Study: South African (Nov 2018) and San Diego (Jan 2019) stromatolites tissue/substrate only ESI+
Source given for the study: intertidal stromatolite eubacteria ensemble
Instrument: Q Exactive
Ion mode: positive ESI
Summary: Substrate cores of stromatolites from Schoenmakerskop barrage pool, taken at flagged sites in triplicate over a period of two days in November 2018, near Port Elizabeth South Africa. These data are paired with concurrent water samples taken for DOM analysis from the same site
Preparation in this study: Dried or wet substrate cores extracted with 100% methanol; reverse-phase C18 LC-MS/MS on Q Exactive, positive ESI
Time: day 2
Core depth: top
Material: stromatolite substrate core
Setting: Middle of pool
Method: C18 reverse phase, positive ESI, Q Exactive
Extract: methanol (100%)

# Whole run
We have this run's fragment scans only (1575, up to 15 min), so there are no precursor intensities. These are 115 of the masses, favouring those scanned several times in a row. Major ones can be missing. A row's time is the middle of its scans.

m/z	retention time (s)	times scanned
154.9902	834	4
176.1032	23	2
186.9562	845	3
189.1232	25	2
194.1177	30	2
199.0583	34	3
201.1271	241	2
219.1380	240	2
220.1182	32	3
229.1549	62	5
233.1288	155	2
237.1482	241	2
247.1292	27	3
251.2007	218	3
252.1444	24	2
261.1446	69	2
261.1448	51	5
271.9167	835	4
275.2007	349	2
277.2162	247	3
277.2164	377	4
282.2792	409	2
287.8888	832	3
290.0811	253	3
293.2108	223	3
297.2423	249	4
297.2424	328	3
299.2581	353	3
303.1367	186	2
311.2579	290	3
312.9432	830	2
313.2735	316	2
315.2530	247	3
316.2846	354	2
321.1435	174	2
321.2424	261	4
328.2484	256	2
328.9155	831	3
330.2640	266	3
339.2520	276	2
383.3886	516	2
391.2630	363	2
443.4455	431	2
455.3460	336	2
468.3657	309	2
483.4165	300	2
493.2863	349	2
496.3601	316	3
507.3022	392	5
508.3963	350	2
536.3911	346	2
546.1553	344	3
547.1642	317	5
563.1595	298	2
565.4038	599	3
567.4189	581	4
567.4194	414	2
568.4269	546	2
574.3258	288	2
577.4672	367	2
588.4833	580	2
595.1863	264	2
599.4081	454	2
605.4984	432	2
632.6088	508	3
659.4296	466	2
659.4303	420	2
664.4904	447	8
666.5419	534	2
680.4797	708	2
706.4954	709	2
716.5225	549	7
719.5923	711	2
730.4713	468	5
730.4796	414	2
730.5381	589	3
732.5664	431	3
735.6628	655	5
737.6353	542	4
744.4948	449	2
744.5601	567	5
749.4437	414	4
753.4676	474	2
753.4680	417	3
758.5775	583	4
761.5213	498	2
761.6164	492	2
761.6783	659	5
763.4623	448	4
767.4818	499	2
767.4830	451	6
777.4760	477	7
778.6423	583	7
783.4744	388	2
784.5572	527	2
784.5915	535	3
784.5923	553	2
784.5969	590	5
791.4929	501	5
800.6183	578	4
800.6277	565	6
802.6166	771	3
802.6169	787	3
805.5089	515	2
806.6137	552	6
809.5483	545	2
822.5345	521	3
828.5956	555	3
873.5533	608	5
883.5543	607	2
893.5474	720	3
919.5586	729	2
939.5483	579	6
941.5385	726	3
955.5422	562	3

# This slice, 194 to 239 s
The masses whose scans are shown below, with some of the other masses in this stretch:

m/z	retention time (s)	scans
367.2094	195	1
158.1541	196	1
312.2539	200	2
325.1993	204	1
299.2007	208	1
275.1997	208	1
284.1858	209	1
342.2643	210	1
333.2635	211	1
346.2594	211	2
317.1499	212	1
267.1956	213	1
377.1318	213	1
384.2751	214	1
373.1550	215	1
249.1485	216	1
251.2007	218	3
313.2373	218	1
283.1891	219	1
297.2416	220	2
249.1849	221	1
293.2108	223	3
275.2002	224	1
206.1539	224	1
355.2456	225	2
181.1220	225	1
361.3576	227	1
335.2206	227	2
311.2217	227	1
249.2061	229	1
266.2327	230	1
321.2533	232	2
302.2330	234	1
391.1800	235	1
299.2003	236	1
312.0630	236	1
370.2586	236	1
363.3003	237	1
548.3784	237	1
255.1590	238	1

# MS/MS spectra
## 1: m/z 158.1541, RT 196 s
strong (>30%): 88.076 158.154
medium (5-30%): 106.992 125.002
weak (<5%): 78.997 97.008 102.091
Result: C9H20NO+; most likely C9H19NO as [M+H]+. No structure assigned. Confidence 0.94.
Peaks:
  88.076 C4H10NO+ (loss of C5H10)
  102.091 C5H12NO+ (loss of C4H8)
  158.154 C9H20NO+ precursor

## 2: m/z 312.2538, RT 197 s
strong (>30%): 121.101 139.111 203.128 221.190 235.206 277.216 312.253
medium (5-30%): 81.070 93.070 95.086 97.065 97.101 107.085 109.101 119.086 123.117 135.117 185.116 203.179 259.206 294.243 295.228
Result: Ion formula C18H34NO3+; adduct and structure open. Confidence 0.99.
Peaks:
  81.070 C6H9+
  93.070 C7H9+
  95.086 C7H11+
  97.065 C6H9O+
  97.101 C7H13+
  107.085 C8H11+
  109.101 C8H13+
  119.086 C9H11+
  121.101 C9H13+
  123.117 C9H15+
  135.117 C10H15+
  139.111 C9H15O+
  185.116 C10H17O3+
  203.179 C15H23+
  221.190 C15H25O+ (loss of C3H9NO2)
  235.206 C16H27O+ (loss of C2H7NO2)
  259.206 C18H27O+ (loss of 2 H2O + NH3)
  277.216 C18H29O2+ (loss of H2O + NH3)
  294.243 C18H32NO2+ (loss of H2O)
  295.228 C18H31O3+ (loss of NH3)
  312.253 C18H34NO3+ precursor

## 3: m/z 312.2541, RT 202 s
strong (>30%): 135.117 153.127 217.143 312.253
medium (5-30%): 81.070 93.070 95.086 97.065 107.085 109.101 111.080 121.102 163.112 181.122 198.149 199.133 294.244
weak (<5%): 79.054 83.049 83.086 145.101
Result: Best ion formula, uncertain: C18H34NO3+. Confidence 0.64.
Peaks:
  79.054 C6H7+
  81.070 C6H9+
  93.070 C7H9+
  95.086 C7H11+
  97.065 C6H9O+
  107.085 C8H11+
  109.101 C8H13+
  111.080 C7H11O+
  121.102 C9H13+
  135.117 C10H15+
  153.127 C10H17O+
  163.112 C11H15O+
  181.122 C11H17O2+
  198.149 C11H20NO2+
  199.133 C11H19O3+
  294.244 C18H32NO2+ (loss of H2O)
  312.253 C18H34NO3+ precursor

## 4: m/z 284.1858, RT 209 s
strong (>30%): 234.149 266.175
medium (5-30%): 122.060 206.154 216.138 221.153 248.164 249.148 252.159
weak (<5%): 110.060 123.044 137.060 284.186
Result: Ion formula C15H26NO4+; adduct and structure open. Confidence 1.00.
Peaks:
  122.060 C7H8NO+
  123.044 C7H7O2+
  137.060 C8H9O2+
  206.154 C13H20NO+ (loss of C2H6O3)
  216.138 C14H18NO+
  221.153 C14H21O2+ (loss of CH5NO2)
  234.149 C14H20NO2+
  248.164 C15H22NO2+ (loss of 2 H2O)
  249.148 C15H21O3+ (loss of H2O + NH3)
  252.159 C14H22NO3+ (loss of CH4O)
  266.175 C15H24NO3+ (loss of H2O)
  284.186 C15H26NO4+ precursor

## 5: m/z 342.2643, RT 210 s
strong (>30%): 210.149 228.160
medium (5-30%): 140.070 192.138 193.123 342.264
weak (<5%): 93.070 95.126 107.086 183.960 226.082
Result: Best ion formula, uncertain: C19H36NO4+. Confidence 0.87.
Peaks:
  93.070 C7H9+
  107.086 C8H11+
  140.070 C7H10NO2+
  210.149 C12H20NO2+
  228.160 C12H22NO3+
  342.264 C19H36NO4+ precursor

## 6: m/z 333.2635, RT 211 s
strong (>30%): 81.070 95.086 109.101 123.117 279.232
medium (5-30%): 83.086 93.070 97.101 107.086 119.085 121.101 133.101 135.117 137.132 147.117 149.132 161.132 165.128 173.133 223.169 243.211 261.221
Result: C18H37O5+; most likely C18H36O5 as [M+H]+. No structure assigned. Confidence 1.00.
Peaks:
  81.070 C6H9+
  83.086 C6H11+
  93.070 C7H9+
  95.086 C7H11+
  97.101 C7H13+
  107.086 C8H11+
  109.101 C8H13+
  119.085 C9H11+
  121.101 C9H13+
  123.117 C9H15+
  133.101 C10H13+
  135.117 C10H15+
  137.132 C10H17+
  147.117 C11H15+
  149.132 C11H17+
  161.132 C12H17+
  165.128 C11H17O+
  173.133 C13H17+
  243.211 C18H27+
  261.221 C18H29O+
  279.232 C18H31O2+ (loss of 3 H2O)

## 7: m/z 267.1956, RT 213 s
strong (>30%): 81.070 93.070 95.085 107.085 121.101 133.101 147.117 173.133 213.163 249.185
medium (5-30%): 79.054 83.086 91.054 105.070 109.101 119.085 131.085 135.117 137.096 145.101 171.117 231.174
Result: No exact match. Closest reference: FA 18:2;O3 ([M+H-H2O]+ 311.2217), shifted by -44.0262 (-C2H4O). Ion formula C16H27O3+. The formula is firmer than the structure.
Peaks:
  79.054 C6H7+
  81.070 C6H9+
  83.086 C6H11+
  91.054 C7H7+
  93.070 C7H9+
  95.085 C7H11+
  105.070 C8H9+
  107.085 C8H11+
  109.101 C8H13+
  119.085 C9H11+
  121.101 C9H13+
  131.085 C10H11+
  133.101 C10H13+
  135.117 C10H15+
  137.096 C9H13O+
  145.101 C11H13+
  147.117 C11H15+
  171.117 C13H15+
  173.133 C13H17+
  213.163 C16H21+ (loss of 3 H2O)
  231.174 C16H23O+ (loss of 2 H2O)
  249.185 C16H25O2+ (loss of H2O)

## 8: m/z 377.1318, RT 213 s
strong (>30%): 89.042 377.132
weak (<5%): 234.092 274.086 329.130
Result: Formula candidates: C22H21N2O2S+, score 0.74. Top candidate: [M+H]+ of C22H20N2O2S. Under C22H21N2O2S+: fragment formulas: 274.086 C18H12NO2+, 234.092 C16H12NO+, 89.042 C4H9S+.

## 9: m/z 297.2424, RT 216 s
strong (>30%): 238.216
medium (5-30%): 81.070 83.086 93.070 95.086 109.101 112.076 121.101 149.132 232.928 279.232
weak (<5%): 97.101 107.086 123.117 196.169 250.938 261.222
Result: Ion formula C18H33O3+; adduct and structure open. Some main peaks are unassigned, so the spectrum may be mixed.

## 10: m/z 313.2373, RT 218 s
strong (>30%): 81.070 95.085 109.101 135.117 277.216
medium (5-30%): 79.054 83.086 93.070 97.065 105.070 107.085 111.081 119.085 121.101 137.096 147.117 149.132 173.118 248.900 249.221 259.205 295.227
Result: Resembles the [M+H]+ spectrum of 8-hydroxy-8-(3-octyloxiran-2-yl)octanoic acid (CCCCCCCCC1OC1C(O)CCCCCCC(=O)O, m/z 315.2530); the precursor differs by -H2. Formula C18H32O4, [M+H]+. The formula is firmer than the structure.
Peaks:
  79.054 C6H7+
  81.070 C6H9+
  83.086 C6H11+
  93.070 C7H9+
  95.085 C7H11+
  97.065 C6H9O+
  105.070 C8H9+
  107.085 C8H11+
  109.101 C8H13+
  111.081 C7H11O+
  119.085 C9H11+
  121.101 C9H13+
  135.117 C10H15+
  137.096 C9H13O+
  147.117 C11H15+
  149.132 C11H17+
  249.221 C17H29O+ (loss of CH2O2 + H2O)
  259.205 C18H27O+ (loss of 3 H2O)
  277.216 C18H29O2+ (loss of 2 H2O)

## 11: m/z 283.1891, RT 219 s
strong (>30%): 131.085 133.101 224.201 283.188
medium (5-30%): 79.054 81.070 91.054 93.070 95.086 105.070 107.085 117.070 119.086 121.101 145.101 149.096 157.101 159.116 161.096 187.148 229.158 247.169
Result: Neutral losses: 3 H2O to 229.158. Low-mass fragments fit 149.096 C10H13O+, 133.101 C10H13+, 121.101 C9H13+, 119.086 C9H11+, 107.085 C8H11+, 105.070 C8H9+, 95.086 C7H11+, 93.070 C7H9+, 91.054 C7H7+, 81.070 C6H9+, 79.054 C6H7+. Often a marker: 91.054 (benzyl or tropylium); isomers are possible.

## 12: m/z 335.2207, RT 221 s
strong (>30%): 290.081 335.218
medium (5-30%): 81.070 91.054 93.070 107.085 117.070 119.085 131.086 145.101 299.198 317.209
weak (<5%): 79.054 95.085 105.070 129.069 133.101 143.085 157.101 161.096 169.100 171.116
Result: Neutral losses: H2O to 317.209, 2 H2O to 299.198. Low-mass fragments fit 171.116 C13H15+, 157.101 C12H13+, 145.101 C11H13+, 143.085 C11H11+, 133.101 C10H13+, 131.086 C10H11+, 119.085 C9H11+, 117.070 C9H9+, 107.085 C8H11+, 105.070 C8H9+, 95.085 C7H11+, 93.070 C7H9+, 91.054 C7H7+, 81.070 C6H9+, 79.054 C6H7+.

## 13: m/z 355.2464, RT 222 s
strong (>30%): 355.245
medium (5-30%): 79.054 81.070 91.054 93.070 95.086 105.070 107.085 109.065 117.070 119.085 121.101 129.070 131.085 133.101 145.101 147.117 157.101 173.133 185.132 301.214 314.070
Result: Neutral losses: 3 H2O to 301.214. Low-mass fragments fit 173.133 C13H17+, 157.101 C12H13+, 147.117 C11H15+, 145.101 C11H13+, 133.101 C10H13+, 131.085 C10H11+, 129.070 C10H9+, 121.101 C9H13+, 119.085 C9H11+, 117.070 C9H9+, 109.065 C7H9O+, 107.085 C8H11+, 105.070 C8H9+, 95.086 C7H11+, 93.070 C7H9+, 91.054 C7H7+, 81.070 C6H9+, 79.054 C6H7+. Often a marker: 91.054 (benzyl or tropylium); isomers are possible.

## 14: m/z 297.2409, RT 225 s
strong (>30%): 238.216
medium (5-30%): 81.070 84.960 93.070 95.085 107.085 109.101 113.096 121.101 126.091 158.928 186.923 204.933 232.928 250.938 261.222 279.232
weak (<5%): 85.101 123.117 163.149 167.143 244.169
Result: Ion formula C18H33O3+; adduct and structure open. Some main peaks are unassigned, so the spectrum may be mixed.

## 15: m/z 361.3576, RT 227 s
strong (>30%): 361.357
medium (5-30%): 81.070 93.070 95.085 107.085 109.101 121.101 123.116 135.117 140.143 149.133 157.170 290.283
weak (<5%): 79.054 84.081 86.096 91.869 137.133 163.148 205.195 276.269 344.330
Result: C24H45N2+; most likely C24H44N2 as [M+H]+. No structure assigned. Confidence 0.95.
Structure candidates for C24H44N2 [M+H]+, most likely first:
  CC(C)=CCCC(C)=CCCC(C)=CCN(CC=C(C)C)CCCCN (in silico): 21%
  something else: 79%
Peaks:
  79.054 C6H7+
  81.070 C6H9+
  84.081 C5H10N+
  86.096 C5H12N+
  93.070 C7H9+
  95.085 C7H11+
  107.085 C8H11+
  109.101 C8H13+
  121.101 C9H13+
  123.116 C9H15+
  135.117 C10H15+
  137.133 C10H17+
  140.143 C9H18N+
  149.133 C11H17+
  157.170 C9H21N2+
  163.148 C12H19+
  205.195 C15H25+
  276.269 C19H34N+ (loss of C5H11N)
  290.283 C20H36N+ (loss of C4H9N)
  344.330 C24H42N+ (loss of NH3)
  361.357 C24H45N2+ precursor

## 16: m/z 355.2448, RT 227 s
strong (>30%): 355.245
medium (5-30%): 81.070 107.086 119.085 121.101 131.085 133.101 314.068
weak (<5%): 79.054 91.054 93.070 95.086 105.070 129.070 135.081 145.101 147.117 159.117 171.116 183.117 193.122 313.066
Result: C18H36NaO5+; most likely C18H36O5 as [M+Na]+. No structure assigned. Another ion of the same compound would help confirm this. Confidence 0.79.
Peaks:
  79.054 C6H7+
  81.070 C6H9+
  91.054 C7H7+
  93.070 C7H9+
  95.086 C7H11+
  105.070 C8H9+
  107.086 C8H11+
  119.085 C9H11+
  121.101 C9H13+
  129.070 C10H9+
  131.085 C10H11+
  133.101 C10H13+
  135.081 C9H11O+
  145.101 C11H13+
  147.117 C11H15+
  159.117 C12H15+
  171.116 C13H15+
  193.122 C12H17O2+
  355.245 C18H36NaO5+ precursor

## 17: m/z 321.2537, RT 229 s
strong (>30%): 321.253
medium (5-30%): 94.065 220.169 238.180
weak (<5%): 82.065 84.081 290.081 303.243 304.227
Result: Best ion formula, uncertain: C19H33N2O2+. Confidence 0.82.
Peaks:
  82.065 C5H8N+
  84.081 C5H10N+
  94.065 C6H8N+
  220.169 C14H22NO+
  238.180 C14H24NO2+ (loss of C5H9N)
  303.243 C19H31N2O+ (loss of H2O)
  304.227 C19H30NO2+ (loss of NH3)
  321.253 C19H33N2O2+ precursor

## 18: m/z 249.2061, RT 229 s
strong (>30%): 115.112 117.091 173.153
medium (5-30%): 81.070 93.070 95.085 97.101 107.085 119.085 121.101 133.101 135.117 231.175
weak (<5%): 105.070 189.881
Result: Ion formula C13H29O4+; adduct and structure open. Confidence 1.00.
Peaks:
  81.070 C6H9+
  93.070 C7H9+
  95.085 C7H11+
  97.101 C7H13+
  105.070 C8H9+
  107.085 C8H11+
  115.112 C7H15O+
  117.091 C6H13O2+
  119.085 C9H11+
  121.101 C9H13+
  133.101 C10H13+
  135.117 C10H15+
  173.153 C10H21O2+ (loss of C3H8O2)

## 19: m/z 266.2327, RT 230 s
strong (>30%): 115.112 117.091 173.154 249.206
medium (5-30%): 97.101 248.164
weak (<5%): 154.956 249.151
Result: [M+NH4]+ of C13H28O4, probably Tri(propylene glycol) butyl ether, CCCCOCC(C)OCC(C)OCC(C)O. Confidence 0.71. Class: Organooxygen compounds.
Structure candidates for C13H28O4 [M+NH4]+, most likely first:
  Tri(propylene glycol) butyl ether, CCCCOCC(C)OCC(C)OCC(C)O: 71%
  3-[3-(3-butoxypropoxy)propoxy]propan-1-ol, CCCCOCCCOCCCOCCCO: 8%
  something else: 21%
Peaks:
  97.101 C7H13+
  115.112 C7H15O+ (piece *C(C)COCCCC)
  117.091 C6H13O2+ (piece *CC(C)OCC(C)O)
  173.154 C10H21O2+ (piece *C(C)COC(C)COCCCC)
  249.206 C13H29O4+ (loss of NH3)

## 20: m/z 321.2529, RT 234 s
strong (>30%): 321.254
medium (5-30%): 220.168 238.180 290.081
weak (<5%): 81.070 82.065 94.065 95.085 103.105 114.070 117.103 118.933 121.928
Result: Best ion formula, uncertain: C19H33N2O2+. This scan alone may not settle the call.

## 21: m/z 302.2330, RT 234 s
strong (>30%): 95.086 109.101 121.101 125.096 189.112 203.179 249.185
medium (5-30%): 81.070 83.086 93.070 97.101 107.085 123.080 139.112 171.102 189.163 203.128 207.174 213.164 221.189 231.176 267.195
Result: Ion formula C16H32NO4+; adduct and structure open. Confidence 1.00.
Peaks:
  81.070 C6H9+
  83.086 C6H11+
  93.070 C7H9+
  95.086 C7H11+
  97.101 C7H13+
  107.085 C8H11+
  109.101 C8H13+
  121.101 C9H13+
  123.080 C8H11O+
  125.096 C8H13O+
  139.112 C9H15O+
  171.102 C9H15O3+
  189.112 C9H17O4+
  189.163 C14H21+
  203.128 C10H19O4+ (loss of C6H13N)
  203.179 C15H23+
  207.174 C14H23O+
  213.164 C16H21+
  221.189 C15H25O+
  249.185 C16H25O2+ (loss of 2 H2O + NH3)
  267.195 C16H27O3+ (loss of H2O + NH3)

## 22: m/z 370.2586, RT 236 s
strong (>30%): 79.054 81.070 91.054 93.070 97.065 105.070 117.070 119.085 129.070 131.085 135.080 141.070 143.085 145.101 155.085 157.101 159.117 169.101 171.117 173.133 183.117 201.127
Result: Ion formula C20H36NO5+; adduct and structure open. Confidence 1.00.
Peaks:
  79.054 C6H7+
  81.070 C6H9+
  91.054 C7H7+
  93.070 C7H9+
  97.065 C6H9O+
  105.070 C8H9+
  117.070 C9H9+
  119.085 C9H11+
  129.070 C10H9+
  131.085 C10H11+
  135.080 C9H11O+
  141.070 C11H9+
  143.085 C11H11+
  145.101 C11H13+
  155.085 C12H11+
  157.101 C12H13+
  159.117 C12H15+
  169.101 C13H13+
  171.117 C13H15+
  173.133 C13H17+
  183.117 C14H15+
  201.127 C14H17O+

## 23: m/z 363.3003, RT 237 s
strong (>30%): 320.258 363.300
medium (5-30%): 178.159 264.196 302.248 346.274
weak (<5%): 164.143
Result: Best ion formula, uncertain: C22H39N2O2+. Confidence 0.81.
Peaks:
  178.159 C12H20N+
  264.196 C16H26NO2+ (loss of C6H13N)
  302.248 C20H32NO+ (loss of C2H7NO)
  320.258 C20H34NO2+ (loss of C2H5N)
  346.274 C22H36NO2+ (loss of NH3)
  363.300 C22H39N2O2+ precursor

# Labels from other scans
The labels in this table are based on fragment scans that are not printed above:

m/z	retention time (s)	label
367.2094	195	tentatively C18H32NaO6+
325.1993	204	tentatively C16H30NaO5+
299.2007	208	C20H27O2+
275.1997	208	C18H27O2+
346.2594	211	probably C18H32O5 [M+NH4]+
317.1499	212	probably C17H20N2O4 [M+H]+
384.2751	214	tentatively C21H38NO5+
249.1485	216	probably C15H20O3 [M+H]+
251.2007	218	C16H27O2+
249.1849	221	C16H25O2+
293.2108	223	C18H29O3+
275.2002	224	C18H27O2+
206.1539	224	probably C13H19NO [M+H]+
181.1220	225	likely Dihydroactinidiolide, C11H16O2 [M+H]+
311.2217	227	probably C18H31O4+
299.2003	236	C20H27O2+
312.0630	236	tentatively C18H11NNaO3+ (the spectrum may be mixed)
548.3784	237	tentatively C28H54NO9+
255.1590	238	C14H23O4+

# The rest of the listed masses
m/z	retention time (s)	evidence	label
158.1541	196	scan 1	probably C9H19NO [M+H]+
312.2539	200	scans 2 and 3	C18H34NO3+
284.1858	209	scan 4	C15H26NO4+
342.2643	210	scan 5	tentatively C19H36NO4+
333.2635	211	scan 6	probably C18H36O5 [M+H]+
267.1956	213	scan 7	C16H27O3+
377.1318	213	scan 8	unlabelled
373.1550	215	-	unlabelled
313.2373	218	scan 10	probably C18H32O4 [M+H]+
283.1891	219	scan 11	unlabelled
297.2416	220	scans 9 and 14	probably C18H33O3+ (the spectrum may be mixed)
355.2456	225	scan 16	probably C18H36O5 [M+Na]+
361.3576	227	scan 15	probably C24H44N2 [M+H]+
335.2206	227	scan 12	unlabelled
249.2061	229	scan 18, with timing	probably [M+H]+ of the molecule that gives 266.2327 (likely Tri(propylene glycol) butyl ether), usually a lab contaminant
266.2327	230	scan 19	likely Tri(propylene glycol) butyl ether, C13H28O4 [M+NH4]+, usually a lab contaminant
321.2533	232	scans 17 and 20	tentatively C19H33N2O2+
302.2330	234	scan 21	C16H32NO4+
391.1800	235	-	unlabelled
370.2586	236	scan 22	C20H36NO5+
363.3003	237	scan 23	tentatively C22H39N2O2+

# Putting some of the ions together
- At 230 s, 2 masses probably come from one molecule, likely Tri(propylene glycol) butyl ether (C13H28O4), usually a lab contaminant: 266.2327 [M+NH4]+ and 249.2061 [M+H]+.